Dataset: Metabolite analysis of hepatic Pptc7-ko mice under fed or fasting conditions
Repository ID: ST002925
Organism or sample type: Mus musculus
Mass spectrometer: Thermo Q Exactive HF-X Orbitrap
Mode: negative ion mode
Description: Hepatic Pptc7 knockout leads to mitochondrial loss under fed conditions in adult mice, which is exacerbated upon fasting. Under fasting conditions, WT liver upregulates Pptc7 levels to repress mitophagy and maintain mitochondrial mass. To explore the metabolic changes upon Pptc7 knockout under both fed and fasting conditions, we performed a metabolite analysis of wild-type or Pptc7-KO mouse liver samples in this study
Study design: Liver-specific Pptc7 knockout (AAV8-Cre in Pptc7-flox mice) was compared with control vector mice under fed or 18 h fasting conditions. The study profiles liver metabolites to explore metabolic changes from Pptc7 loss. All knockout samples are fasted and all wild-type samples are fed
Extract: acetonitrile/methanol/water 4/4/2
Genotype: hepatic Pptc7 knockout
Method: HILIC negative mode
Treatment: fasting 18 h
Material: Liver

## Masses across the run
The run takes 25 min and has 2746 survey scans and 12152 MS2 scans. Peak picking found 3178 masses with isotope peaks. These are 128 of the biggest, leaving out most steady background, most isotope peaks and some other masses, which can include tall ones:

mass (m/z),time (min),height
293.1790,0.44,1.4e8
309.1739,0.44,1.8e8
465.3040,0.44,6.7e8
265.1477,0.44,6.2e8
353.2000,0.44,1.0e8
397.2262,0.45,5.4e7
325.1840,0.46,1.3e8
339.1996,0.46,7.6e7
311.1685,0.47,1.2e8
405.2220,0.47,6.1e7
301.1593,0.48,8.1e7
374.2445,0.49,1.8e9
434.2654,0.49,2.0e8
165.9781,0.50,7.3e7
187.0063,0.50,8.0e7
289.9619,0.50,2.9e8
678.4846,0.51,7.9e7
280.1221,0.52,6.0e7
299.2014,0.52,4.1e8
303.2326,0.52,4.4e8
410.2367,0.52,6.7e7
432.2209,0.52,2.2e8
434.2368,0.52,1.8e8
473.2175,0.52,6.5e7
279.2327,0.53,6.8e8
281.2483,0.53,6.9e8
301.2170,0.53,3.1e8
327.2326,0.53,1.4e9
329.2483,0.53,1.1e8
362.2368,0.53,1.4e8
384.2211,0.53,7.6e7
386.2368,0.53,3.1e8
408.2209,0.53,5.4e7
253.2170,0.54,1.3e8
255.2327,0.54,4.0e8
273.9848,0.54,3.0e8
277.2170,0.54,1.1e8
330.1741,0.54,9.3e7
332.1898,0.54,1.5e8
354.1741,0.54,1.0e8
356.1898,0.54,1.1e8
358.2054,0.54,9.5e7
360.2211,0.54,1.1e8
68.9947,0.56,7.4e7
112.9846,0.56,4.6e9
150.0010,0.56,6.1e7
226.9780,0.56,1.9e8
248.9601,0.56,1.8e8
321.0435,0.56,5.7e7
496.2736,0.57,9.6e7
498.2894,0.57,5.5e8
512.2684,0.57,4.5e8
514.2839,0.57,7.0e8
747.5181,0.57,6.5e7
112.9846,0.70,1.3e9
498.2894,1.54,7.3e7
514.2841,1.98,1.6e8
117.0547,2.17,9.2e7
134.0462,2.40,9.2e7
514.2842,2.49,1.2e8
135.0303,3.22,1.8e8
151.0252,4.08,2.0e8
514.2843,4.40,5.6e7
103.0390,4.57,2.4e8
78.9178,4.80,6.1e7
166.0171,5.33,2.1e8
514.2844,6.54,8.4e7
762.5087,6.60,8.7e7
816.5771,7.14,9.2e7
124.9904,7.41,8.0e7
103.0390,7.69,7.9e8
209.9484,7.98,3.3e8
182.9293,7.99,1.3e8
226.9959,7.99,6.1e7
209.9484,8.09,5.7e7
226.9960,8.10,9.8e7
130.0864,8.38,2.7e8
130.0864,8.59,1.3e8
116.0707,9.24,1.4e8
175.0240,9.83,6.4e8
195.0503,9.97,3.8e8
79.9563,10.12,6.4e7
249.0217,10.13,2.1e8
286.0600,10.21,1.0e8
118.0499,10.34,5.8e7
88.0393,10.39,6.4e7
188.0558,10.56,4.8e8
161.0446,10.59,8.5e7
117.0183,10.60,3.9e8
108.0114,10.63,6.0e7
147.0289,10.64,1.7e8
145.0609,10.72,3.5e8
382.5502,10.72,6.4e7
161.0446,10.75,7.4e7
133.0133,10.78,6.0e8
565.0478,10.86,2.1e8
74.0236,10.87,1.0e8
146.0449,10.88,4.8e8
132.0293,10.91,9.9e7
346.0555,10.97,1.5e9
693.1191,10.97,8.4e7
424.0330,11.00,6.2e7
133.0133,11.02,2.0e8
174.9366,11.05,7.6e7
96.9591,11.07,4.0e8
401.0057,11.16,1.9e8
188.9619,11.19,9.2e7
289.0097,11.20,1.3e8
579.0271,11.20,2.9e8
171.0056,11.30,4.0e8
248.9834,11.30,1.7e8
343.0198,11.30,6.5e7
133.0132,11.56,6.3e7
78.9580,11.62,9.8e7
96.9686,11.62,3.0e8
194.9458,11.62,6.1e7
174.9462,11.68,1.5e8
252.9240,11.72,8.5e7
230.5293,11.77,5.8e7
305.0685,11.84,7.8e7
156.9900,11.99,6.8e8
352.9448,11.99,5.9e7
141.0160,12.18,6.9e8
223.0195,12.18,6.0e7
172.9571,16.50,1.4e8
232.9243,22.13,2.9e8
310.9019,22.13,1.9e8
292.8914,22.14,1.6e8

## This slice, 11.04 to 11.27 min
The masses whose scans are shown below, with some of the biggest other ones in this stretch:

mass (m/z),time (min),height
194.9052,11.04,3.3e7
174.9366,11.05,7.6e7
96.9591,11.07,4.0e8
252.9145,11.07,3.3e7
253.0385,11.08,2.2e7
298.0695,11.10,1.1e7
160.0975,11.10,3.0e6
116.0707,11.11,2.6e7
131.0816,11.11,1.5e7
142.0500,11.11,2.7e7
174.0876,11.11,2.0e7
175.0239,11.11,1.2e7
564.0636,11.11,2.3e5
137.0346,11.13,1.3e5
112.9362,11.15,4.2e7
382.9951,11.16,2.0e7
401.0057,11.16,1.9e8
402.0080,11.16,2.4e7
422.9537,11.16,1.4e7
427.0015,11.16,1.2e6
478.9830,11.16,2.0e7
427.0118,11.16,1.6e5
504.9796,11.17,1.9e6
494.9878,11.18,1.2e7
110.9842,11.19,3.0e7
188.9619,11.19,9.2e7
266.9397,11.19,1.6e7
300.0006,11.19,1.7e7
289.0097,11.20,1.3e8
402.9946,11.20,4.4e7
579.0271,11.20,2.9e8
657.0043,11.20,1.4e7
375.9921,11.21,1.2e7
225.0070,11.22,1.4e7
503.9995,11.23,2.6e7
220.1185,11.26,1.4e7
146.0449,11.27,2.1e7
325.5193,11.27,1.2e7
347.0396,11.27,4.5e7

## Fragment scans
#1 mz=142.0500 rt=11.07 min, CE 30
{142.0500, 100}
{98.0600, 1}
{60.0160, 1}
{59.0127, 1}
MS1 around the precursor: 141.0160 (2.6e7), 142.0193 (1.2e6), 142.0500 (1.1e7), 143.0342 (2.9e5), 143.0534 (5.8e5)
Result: Likely formula C6H9NO3 ([M-H]-, ion C6H8NO3-). (p = 0.75)

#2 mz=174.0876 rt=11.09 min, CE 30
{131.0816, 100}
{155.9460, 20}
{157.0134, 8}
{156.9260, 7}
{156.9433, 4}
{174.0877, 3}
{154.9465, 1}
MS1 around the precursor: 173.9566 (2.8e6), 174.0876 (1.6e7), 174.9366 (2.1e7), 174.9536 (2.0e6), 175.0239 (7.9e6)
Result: Likely Citrulline, NC(=O)NCCCC(N)C(=O)O (C6H13N3O3, [M-H]-). (p = 0.74).
Possible structures for C6H13N3O3 [M-H]- (probability):
- Citrulline, NC(=O)NCCCC(N)C(=O)O 0.74
- other 0.26

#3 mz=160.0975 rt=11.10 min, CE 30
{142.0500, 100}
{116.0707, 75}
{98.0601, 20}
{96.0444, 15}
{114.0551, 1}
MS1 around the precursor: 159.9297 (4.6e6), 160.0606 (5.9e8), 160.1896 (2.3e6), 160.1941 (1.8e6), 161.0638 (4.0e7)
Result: Unknown. The spectrum may be mixed.

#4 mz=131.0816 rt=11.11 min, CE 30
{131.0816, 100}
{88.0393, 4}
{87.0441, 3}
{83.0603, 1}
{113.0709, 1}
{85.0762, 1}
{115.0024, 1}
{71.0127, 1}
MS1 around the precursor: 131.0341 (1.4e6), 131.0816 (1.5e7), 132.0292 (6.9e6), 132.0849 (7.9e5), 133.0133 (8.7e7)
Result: Comes out with scan 2, which has this ion among its fragments, so it may be a piece formed before the scan. From this scan alone: Composition C5H11N2O2-; not identified further. (p = 0.92)

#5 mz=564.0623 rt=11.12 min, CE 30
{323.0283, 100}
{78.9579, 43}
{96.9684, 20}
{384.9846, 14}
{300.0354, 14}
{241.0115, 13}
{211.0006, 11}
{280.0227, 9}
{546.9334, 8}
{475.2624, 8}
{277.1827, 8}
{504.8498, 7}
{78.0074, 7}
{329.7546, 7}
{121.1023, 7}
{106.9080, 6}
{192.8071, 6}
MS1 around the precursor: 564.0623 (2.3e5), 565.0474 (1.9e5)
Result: Likely formula C15H25N3O16P2 ([M-H]-, ion C15H24N3O16P2-). (p = 0.95).
Possible structures for C15H25N3O16P2 [M-H]- (probability):
- NC1C(OP(=O)(O)OP(=O)(O)OCC2OC(n3ccc(=O)[nH]c3=O)C(O)C2O)OC(CO)C(O)C1O 0.29
- Cytidine diphosphate glucose, Nc1ccn(C2OC(COP(=O)(O)OP(=O)(O)OC3OC(CO)C(O)C(O)C3O)C(O)C2O)c(=O)n1 0.21
- NC1C(O)C(CO)OC(OP(=O)(O)OP(=O)(O)OCC2OC(n3ccc(=O)[nH]c3=O)C(O)C2O)C1O 0.12
- other 0.38

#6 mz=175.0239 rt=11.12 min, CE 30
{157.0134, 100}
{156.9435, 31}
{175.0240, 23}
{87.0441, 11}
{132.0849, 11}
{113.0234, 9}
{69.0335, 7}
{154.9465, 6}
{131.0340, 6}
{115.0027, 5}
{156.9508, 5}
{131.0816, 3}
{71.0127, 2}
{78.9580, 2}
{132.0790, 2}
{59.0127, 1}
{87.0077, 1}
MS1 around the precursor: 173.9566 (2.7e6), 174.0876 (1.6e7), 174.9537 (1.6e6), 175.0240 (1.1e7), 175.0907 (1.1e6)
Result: Composition C6H7O6-; not identified further. (p = 1.00)

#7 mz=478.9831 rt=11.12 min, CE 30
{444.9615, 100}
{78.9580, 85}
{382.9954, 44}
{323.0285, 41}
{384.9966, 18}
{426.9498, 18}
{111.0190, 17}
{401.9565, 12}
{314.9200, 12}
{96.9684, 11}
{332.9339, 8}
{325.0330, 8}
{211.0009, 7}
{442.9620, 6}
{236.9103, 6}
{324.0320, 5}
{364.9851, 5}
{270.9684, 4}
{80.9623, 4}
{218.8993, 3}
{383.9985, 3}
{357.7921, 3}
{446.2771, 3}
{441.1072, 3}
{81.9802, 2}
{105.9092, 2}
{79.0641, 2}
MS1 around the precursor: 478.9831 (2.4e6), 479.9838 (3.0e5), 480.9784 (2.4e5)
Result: Reads as inorganic or metal-containing ion. (p = 0.80)

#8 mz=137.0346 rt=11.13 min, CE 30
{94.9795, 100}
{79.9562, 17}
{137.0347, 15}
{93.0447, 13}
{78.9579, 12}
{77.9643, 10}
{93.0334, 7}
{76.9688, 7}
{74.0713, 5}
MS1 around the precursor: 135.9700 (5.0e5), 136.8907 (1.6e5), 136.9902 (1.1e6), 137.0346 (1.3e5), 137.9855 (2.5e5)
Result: Reads as inorganic or metal-containing ion. (p = 0.80) The spectrum may be mixed.

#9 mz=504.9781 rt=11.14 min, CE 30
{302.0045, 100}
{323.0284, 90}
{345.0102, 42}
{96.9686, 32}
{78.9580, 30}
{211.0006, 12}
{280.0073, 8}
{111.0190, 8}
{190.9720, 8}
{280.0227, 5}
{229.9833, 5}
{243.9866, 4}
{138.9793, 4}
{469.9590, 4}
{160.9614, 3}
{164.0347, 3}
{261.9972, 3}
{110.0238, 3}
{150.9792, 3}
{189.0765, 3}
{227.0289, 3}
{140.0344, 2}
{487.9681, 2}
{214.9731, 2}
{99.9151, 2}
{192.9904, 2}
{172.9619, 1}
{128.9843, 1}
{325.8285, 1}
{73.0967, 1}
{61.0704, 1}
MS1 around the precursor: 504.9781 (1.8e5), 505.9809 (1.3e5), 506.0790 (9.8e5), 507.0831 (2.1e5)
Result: Reads as inorganic or metal-containing ion. This scan alone may not settle the call. (p = 0.78)

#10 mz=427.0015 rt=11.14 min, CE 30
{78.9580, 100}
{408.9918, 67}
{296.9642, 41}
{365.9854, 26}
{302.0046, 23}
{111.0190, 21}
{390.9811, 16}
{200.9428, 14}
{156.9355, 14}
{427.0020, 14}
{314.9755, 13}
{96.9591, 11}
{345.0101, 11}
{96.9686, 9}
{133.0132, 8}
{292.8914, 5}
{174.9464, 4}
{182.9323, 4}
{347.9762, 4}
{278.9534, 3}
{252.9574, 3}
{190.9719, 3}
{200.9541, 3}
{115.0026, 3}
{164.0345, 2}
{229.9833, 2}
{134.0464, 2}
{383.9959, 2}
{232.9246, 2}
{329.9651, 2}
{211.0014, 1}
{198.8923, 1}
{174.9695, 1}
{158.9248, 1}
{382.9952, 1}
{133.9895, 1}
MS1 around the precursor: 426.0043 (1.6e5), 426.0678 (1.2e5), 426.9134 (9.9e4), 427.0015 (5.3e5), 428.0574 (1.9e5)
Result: Reads as inorganic or metal-containing ion. (p = 0.80)

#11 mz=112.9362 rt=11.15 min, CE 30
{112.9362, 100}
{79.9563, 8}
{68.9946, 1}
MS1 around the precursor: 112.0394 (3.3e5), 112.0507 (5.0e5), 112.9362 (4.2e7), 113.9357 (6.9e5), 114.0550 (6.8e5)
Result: Reads as inorganic or metal-containing ion. This scan alone may not settle the call. (p = 0.78)

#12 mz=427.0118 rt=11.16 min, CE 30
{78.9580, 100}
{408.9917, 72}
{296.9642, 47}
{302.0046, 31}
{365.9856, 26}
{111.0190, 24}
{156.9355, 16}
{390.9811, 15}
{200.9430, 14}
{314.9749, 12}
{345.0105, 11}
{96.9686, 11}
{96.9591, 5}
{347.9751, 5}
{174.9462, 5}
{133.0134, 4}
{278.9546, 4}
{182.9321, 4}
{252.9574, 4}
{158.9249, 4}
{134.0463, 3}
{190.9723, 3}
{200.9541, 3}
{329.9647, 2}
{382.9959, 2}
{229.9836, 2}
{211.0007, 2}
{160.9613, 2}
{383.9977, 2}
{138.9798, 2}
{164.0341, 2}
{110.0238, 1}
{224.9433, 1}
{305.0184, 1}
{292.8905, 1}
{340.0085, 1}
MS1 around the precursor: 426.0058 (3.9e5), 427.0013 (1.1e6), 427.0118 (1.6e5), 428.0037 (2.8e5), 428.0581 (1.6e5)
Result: Reads as inorganic or metal-containing ion. (p = 0.65) The spectrum may be mixed.

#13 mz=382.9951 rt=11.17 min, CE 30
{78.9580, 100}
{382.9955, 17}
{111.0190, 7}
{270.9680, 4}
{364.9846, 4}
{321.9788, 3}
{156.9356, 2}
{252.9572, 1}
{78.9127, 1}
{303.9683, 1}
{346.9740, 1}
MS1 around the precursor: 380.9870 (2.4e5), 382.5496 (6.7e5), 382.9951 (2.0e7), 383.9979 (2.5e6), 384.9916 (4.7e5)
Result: Reads as inorganic or metal-containing ion. (p = 0.80)

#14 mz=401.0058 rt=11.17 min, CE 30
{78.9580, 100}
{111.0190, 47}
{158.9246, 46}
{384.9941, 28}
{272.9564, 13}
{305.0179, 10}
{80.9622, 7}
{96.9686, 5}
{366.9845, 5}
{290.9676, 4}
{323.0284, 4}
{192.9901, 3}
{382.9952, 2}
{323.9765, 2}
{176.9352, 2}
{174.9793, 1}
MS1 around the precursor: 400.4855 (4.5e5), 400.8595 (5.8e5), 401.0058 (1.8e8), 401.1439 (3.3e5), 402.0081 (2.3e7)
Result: Reads as inorganic or metal-containing ion. (p = 0.80)

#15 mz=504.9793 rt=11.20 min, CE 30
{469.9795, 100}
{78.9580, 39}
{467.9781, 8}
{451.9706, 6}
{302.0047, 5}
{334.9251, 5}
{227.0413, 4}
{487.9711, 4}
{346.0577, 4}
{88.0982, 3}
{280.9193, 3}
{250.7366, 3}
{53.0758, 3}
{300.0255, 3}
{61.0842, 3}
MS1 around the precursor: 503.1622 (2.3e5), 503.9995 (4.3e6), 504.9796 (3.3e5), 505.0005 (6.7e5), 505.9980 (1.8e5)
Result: Reads as inorganic or metal-containing ion. (p = 0.80) The spectrum may be mixed.

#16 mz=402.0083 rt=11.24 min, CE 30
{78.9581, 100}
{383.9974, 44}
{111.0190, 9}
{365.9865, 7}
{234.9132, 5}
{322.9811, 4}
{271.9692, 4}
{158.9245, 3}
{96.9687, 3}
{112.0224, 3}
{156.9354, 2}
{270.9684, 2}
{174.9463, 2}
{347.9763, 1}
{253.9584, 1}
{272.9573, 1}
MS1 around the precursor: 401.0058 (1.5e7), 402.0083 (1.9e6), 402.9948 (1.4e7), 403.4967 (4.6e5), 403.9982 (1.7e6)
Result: Reads as inorganic or metal-containing ion. (p = 0.80)

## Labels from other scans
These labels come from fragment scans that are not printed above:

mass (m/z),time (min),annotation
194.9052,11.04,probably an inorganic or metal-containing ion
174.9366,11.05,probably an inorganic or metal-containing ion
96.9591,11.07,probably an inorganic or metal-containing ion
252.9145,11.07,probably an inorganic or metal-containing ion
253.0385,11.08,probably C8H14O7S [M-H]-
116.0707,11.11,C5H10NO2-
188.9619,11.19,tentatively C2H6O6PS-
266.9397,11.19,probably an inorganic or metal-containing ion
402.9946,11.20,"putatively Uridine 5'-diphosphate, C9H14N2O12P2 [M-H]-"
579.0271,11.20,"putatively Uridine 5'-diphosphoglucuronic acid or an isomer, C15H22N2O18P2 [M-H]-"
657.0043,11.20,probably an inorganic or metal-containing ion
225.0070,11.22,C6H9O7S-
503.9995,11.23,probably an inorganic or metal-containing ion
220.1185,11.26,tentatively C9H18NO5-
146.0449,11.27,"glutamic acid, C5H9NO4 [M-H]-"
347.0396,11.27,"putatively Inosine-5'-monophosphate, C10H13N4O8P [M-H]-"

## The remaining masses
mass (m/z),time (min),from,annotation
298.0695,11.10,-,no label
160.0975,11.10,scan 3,no label
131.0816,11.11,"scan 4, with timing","C5H11N2O2-, probably an in-source fragment of the molecule that gives 174.0876 (likely Citrulline)"
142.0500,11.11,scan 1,probably C6H9NO3 [M-H]-
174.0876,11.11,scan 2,"likely Citrulline, C6H13N3O3 [M-H]-"
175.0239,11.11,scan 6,C6H7O6-
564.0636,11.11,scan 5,probably C15H25N3O16P2 [M-H]-
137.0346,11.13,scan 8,probably an inorganic or metal-containing ion
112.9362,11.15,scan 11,probably an inorganic or metal-containing ion
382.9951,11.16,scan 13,probably an inorganic or metal-containing ion
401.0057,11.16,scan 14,probably an inorganic or metal-containing ion
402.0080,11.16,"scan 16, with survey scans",probably an isotope peak of 401.0057
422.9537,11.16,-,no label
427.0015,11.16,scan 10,probably an inorganic or metal-containing ion
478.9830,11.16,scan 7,probably an inorganic or metal-containing ion
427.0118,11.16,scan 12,probably an inorganic or metal-containing ion
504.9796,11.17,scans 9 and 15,probably an inorganic or metal-containing ion
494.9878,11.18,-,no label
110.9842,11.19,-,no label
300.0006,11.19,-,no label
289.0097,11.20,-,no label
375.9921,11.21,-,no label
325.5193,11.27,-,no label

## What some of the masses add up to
- At 11.11 min, 2 masses probably come from one molecule, likely Citrulline (C6H13N3O3): 174.0876 [M-H]- and 131.0816 fragment.